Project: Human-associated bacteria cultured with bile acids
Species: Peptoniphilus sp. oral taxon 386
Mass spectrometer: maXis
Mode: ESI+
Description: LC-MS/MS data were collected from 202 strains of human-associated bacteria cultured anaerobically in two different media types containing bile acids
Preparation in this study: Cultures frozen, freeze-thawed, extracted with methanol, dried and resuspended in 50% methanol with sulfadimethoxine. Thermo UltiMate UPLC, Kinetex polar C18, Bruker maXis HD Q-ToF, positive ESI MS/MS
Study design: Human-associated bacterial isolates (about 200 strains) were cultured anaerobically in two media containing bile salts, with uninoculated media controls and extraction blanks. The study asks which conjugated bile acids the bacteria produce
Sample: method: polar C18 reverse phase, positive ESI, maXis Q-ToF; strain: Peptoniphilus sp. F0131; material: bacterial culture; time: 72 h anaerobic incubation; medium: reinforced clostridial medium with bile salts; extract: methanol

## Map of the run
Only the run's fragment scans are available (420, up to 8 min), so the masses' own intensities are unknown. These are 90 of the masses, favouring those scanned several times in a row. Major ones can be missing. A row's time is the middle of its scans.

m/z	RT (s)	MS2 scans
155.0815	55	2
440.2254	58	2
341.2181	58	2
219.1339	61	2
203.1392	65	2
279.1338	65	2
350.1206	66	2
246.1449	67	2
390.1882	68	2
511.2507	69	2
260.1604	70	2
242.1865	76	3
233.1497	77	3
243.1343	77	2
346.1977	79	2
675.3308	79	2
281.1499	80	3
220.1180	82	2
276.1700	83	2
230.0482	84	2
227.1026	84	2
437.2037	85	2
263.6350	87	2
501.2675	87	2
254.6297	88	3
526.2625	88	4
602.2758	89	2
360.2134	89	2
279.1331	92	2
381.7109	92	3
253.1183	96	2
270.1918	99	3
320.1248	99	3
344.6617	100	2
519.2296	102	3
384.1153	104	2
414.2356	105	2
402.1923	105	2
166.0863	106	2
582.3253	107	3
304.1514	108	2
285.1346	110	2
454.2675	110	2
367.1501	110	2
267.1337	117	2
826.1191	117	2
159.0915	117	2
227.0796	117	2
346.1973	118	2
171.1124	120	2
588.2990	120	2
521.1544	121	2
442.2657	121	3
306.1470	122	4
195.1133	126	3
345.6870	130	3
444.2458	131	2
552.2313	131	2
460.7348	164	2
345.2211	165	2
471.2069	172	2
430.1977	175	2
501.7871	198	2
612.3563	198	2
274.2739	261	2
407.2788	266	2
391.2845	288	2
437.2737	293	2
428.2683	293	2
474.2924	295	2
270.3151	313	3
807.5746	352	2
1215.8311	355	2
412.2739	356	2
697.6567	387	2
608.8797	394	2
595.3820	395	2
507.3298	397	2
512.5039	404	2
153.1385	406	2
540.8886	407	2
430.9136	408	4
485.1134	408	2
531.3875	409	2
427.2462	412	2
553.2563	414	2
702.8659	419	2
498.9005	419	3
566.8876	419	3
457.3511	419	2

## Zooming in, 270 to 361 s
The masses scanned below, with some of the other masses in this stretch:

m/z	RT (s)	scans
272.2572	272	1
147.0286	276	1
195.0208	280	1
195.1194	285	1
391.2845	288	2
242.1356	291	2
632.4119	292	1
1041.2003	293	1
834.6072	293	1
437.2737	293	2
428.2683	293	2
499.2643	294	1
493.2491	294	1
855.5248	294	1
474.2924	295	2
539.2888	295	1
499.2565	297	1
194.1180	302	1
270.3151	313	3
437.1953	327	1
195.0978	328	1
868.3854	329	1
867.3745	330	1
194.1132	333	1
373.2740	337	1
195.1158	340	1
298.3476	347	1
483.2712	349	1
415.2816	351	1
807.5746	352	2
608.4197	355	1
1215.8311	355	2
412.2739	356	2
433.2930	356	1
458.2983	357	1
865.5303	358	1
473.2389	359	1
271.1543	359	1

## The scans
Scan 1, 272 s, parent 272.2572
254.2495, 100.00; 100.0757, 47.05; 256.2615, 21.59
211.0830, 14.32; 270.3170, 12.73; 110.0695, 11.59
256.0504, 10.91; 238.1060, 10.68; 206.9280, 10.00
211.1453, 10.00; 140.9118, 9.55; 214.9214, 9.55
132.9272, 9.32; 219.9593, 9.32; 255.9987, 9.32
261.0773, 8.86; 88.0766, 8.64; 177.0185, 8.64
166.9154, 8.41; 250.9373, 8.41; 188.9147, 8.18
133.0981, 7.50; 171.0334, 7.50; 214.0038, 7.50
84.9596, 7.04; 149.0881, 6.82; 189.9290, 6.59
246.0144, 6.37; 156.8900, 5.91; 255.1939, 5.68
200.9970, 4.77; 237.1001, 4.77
Composition C16H34NO2+; not identified further. A better scan would help confirm this.

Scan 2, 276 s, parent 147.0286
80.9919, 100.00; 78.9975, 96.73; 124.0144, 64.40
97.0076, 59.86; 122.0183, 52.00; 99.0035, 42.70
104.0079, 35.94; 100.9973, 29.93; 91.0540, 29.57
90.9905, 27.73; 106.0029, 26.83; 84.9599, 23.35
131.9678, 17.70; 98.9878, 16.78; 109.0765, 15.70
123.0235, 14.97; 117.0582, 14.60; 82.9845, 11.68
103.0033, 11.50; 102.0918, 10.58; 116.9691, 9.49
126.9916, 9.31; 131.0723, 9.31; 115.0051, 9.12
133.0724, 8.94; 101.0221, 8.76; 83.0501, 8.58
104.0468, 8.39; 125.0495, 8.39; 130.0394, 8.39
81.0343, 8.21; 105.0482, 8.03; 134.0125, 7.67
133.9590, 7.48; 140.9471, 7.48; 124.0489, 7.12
By mass alone: 103.0033 C3H3O4+, 81.0343 C5H5O+.

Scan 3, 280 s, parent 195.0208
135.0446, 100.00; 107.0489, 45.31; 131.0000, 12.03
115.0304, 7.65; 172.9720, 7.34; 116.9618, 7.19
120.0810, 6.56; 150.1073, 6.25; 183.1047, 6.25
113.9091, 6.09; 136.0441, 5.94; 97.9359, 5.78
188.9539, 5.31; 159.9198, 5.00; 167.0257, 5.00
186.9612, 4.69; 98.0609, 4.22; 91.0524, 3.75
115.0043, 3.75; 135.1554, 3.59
Tentative formulas, best first: C10H8ClO2+, score 0.51. Under C10H8ClO2+: fragment formulas: 167.0257 C9H8ClO+, 135.0446 C8H7O2+, 107.0489 C7H7O+.

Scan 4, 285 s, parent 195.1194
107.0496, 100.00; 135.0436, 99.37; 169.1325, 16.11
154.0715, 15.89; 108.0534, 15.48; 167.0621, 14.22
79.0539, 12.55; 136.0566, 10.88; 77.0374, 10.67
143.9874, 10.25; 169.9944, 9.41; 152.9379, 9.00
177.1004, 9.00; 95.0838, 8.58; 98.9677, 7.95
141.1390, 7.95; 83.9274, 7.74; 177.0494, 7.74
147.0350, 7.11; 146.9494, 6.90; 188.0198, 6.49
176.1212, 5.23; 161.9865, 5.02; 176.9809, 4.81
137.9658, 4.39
By mass alone: 79.0539 C6H7+.

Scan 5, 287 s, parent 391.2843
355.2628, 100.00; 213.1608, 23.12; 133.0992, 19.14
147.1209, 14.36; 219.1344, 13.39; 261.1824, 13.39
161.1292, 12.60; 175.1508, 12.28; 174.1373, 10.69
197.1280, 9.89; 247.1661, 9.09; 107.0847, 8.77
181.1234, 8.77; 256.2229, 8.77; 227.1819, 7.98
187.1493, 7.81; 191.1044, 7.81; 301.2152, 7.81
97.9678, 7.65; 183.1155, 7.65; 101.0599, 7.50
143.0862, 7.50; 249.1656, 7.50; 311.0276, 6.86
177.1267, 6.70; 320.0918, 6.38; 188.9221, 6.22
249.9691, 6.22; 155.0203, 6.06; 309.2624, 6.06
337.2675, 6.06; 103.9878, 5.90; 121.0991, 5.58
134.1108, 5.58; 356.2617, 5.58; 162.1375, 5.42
Composition C24H39O4+; not identified further.

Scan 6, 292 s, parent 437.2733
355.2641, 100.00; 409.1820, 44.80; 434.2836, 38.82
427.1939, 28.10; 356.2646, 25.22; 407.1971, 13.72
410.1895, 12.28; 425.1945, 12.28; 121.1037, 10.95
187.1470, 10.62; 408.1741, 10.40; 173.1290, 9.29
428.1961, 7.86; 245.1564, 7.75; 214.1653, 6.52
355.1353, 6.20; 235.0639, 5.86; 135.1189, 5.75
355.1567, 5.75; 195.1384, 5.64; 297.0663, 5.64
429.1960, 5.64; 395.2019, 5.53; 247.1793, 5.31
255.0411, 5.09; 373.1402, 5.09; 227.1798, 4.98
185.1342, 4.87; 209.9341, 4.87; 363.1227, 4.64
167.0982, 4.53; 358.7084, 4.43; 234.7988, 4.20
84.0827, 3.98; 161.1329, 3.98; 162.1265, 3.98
Tentative composition C25H41O4S+. A better scan would help confirm this. Much of the strong signal is not assigned to this ion.

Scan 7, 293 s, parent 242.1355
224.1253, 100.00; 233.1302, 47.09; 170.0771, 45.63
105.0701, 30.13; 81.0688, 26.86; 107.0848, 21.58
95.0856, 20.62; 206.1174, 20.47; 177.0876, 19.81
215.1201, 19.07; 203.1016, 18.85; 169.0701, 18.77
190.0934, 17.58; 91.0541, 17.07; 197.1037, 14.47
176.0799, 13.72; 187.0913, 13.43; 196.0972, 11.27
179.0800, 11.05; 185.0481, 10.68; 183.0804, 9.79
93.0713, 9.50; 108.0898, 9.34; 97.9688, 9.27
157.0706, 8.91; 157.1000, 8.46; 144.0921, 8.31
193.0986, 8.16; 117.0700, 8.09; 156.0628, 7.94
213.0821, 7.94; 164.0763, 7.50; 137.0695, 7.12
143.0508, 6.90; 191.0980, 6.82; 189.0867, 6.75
Precursor loses H2O to 224.1253.

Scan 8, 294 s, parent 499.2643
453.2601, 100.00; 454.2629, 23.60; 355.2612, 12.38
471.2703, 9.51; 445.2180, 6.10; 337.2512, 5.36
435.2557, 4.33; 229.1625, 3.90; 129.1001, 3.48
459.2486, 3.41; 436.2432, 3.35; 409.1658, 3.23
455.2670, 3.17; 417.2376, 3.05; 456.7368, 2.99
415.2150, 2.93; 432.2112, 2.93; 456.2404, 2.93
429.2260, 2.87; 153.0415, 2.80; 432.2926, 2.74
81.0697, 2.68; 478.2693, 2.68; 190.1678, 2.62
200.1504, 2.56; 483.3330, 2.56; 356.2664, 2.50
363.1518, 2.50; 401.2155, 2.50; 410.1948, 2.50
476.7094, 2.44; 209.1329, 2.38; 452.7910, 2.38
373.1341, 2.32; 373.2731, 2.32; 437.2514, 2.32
Tentative composition C27H40NaO7+. A better scan would help confirm this.
Fragment ions:
- 471.2703 C26H40NaO6+ loss of CO
- 453.2601 C26H38NaO5+ loss of CH2O2
- 445.2180 C23H34NaO7+ loss of C4H6

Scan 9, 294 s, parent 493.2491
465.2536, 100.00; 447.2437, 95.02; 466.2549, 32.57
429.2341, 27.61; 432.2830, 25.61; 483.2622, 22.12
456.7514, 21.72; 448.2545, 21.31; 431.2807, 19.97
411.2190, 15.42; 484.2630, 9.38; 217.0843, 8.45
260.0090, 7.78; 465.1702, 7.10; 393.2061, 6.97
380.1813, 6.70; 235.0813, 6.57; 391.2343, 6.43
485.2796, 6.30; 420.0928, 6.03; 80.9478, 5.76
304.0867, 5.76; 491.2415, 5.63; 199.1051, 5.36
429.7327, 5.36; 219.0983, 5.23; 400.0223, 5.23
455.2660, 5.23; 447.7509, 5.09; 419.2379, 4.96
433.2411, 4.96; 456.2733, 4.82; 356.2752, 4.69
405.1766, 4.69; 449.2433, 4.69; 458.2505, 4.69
Precursor loses CO to 465.2536, CH2O2 to 447.2437, CH2O2 + H2O to 429.2341.

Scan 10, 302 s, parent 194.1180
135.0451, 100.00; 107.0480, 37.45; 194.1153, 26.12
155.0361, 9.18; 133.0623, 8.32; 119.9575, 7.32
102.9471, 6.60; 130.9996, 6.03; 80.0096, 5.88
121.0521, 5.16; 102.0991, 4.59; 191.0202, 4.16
Tentative composition C11H16NO2+.

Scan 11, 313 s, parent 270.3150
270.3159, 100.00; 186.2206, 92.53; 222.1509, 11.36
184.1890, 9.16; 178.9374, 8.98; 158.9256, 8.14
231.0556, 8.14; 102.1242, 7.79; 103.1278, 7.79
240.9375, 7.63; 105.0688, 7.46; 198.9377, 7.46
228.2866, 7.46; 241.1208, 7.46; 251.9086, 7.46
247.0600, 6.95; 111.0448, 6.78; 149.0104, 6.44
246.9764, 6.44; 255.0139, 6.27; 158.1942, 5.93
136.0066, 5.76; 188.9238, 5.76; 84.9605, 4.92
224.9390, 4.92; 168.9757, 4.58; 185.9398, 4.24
Tentative composition C18H40N+.
Fragment ions:
- 270.3159 C18H40N+ precursor
- 186.2206 C12H28N+ loss of C6H12

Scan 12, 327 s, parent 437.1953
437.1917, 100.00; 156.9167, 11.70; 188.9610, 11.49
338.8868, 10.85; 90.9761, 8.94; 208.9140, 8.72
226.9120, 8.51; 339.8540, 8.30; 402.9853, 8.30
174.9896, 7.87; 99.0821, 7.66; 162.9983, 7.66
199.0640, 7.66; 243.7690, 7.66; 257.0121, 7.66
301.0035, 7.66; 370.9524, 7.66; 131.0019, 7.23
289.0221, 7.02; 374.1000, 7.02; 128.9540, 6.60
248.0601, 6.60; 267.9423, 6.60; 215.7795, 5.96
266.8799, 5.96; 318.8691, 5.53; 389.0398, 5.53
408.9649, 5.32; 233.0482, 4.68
Tentative composition C24H30NaO6+. A better scan would help confirm this.

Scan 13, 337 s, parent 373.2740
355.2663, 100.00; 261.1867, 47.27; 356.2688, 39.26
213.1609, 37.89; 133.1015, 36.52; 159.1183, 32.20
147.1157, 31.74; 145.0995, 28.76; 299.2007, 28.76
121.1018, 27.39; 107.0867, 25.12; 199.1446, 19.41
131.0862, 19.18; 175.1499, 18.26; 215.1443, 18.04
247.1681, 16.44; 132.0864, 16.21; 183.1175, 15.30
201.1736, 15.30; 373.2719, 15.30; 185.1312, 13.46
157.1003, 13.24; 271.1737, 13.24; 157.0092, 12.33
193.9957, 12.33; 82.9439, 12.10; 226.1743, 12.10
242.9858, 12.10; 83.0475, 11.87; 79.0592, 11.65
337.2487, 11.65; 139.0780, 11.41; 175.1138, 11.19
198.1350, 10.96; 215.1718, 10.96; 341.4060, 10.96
Composition C24H37O3+; not identified further.

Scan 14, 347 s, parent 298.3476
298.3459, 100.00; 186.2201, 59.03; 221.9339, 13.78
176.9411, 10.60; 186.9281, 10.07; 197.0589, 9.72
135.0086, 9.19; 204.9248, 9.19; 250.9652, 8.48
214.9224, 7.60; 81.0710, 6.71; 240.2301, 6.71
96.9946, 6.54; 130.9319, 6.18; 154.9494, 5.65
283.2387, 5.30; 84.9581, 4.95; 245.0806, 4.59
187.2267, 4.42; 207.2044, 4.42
Tentative composition C20H44N+. A better scan would help confirm this.

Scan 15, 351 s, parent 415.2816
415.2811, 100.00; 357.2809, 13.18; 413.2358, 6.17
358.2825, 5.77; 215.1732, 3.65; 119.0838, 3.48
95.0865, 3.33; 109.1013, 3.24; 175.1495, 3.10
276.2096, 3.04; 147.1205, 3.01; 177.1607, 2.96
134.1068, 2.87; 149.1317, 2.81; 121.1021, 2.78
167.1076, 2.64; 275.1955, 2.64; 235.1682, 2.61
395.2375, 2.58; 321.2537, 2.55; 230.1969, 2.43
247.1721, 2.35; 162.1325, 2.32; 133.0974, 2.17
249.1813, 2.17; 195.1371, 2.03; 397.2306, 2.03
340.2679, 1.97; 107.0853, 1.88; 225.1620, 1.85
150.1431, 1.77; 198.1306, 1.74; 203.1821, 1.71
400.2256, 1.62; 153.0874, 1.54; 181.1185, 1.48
Likely formula C24H40O4 ([M+Na]+, ion C24H40NaO4+).
Fragment ions:
- 415.2811 C24H40NaO4+ precursor
- 357.2809 C24H37O2+
- 276.2096 C18H28O2+•
- 249.1813 C14H26NaO2+ loss of C10H14O2
- 195.1371 C12H19O2+
- 167.1076 C10H15O2+
- 149.1317 C11H17+
- 121.1021 C9H13+
- 109.1013 C8H13+
- 107.0853 C8H11+
Structure candidates for C24H40O4 [M+Na]+, most likely first:
- Deoxycholic acid, CC(CCC(=O)O)C1CCC2C3CCC4CC(O)CCC4(C)C3CC(O)C12C: 0.07
- ChenoDeoxyCholic acid, CC(CCC(=O)O)C1CCC2C3C(O)CC4CC(O)CCC4(C)C3CCC12C: 0.04
- Hyodeoxycholic acid, CC(CCC(=O)O)C1CCC2C3CC(O)C4CC(O)CCC4(C)C3CCC12C: 0.04
- 1beta,3alpha-Dihydroxy-5beta-cholan-24-oic Acid, CC(CCC(=O)O)C1CCC2C3CCC4CC(O)CC(O)C4(C)C3CCC12C: 0.04
- not listed: 0.81

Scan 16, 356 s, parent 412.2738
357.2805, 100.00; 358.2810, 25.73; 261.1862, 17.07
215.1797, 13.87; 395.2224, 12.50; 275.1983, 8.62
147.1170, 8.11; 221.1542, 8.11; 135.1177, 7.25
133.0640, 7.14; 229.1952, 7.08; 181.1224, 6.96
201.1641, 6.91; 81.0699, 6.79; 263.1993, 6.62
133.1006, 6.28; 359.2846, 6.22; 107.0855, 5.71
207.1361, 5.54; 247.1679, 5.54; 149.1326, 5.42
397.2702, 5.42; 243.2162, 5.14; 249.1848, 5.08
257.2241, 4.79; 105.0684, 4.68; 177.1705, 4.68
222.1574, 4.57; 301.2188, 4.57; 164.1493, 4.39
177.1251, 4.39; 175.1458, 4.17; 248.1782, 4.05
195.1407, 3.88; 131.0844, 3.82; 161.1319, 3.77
By mass alone: 149.1326 C11H17+, 147.1170 C11H15+, 135.1177 C10H15+, 133.1006 C10H13+, 107.0855 C8H11+, 81.0699 C6H9+.

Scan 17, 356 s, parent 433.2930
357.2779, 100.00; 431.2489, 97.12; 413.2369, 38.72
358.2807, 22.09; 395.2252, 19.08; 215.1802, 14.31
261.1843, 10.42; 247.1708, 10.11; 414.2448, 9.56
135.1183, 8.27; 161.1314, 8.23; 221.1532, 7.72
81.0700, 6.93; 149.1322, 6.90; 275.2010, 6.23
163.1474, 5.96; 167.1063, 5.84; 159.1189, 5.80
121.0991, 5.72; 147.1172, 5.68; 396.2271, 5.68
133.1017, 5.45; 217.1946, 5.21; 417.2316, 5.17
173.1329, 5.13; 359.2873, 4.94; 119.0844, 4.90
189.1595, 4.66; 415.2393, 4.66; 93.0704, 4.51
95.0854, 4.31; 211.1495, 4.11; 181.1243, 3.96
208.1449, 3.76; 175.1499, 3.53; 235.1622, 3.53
Composition C24H42NaO5+; not identified further. Another ion of the same compound would help confirm this.

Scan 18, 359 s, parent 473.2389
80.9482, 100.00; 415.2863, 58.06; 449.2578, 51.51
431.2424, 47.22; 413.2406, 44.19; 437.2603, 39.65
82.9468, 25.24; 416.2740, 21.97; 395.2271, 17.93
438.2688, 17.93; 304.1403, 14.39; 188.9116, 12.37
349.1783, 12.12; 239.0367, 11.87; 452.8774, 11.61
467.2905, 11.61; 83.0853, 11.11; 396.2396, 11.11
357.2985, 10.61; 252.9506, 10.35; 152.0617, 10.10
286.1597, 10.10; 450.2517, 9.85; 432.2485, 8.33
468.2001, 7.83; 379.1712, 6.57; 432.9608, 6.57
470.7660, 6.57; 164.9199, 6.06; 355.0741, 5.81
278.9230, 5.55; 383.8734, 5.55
Precursor loses HCl to 437.2603. By mass alone: 83.0853 C6H11+.

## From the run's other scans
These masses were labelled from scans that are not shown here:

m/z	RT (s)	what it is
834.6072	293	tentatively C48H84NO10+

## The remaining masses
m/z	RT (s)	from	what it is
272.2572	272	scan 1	probably C16H34NO2+
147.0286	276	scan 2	unknown
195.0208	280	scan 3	unknown
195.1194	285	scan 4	unknown
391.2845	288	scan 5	probably C24H39O4+
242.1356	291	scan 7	unknown
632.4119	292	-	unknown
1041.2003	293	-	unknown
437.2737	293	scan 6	tentatively C25H41O4S+ (the spectrum may be mixed)
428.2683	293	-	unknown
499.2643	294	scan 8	tentatively C27H40NaO7+
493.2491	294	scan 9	unknown
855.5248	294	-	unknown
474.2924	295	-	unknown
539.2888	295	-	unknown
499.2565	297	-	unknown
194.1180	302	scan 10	tentatively C11H16NO2+
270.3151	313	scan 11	tentatively C18H40N+
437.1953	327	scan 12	tentatively C24H30NaO6+
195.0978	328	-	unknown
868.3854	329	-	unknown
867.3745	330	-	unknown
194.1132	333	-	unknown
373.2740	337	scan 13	probably C24H37O3+
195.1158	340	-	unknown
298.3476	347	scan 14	tentatively C20H44N+
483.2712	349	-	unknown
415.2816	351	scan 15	probably C24H40O4 [M+Na]+
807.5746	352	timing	probably [2M+Na]+ of the molecule that gives 415.2816 (C24H40O4)
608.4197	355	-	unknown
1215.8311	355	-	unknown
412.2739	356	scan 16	unknown
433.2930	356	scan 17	probably C24H42NaO5+
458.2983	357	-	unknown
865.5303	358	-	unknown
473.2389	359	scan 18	unknown
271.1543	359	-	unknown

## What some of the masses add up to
- At 351 s, 2 masses probably come from one molecule, C24H40O4: 415.2816 [M+Na]+ and 807.5746 [2M+Na]+.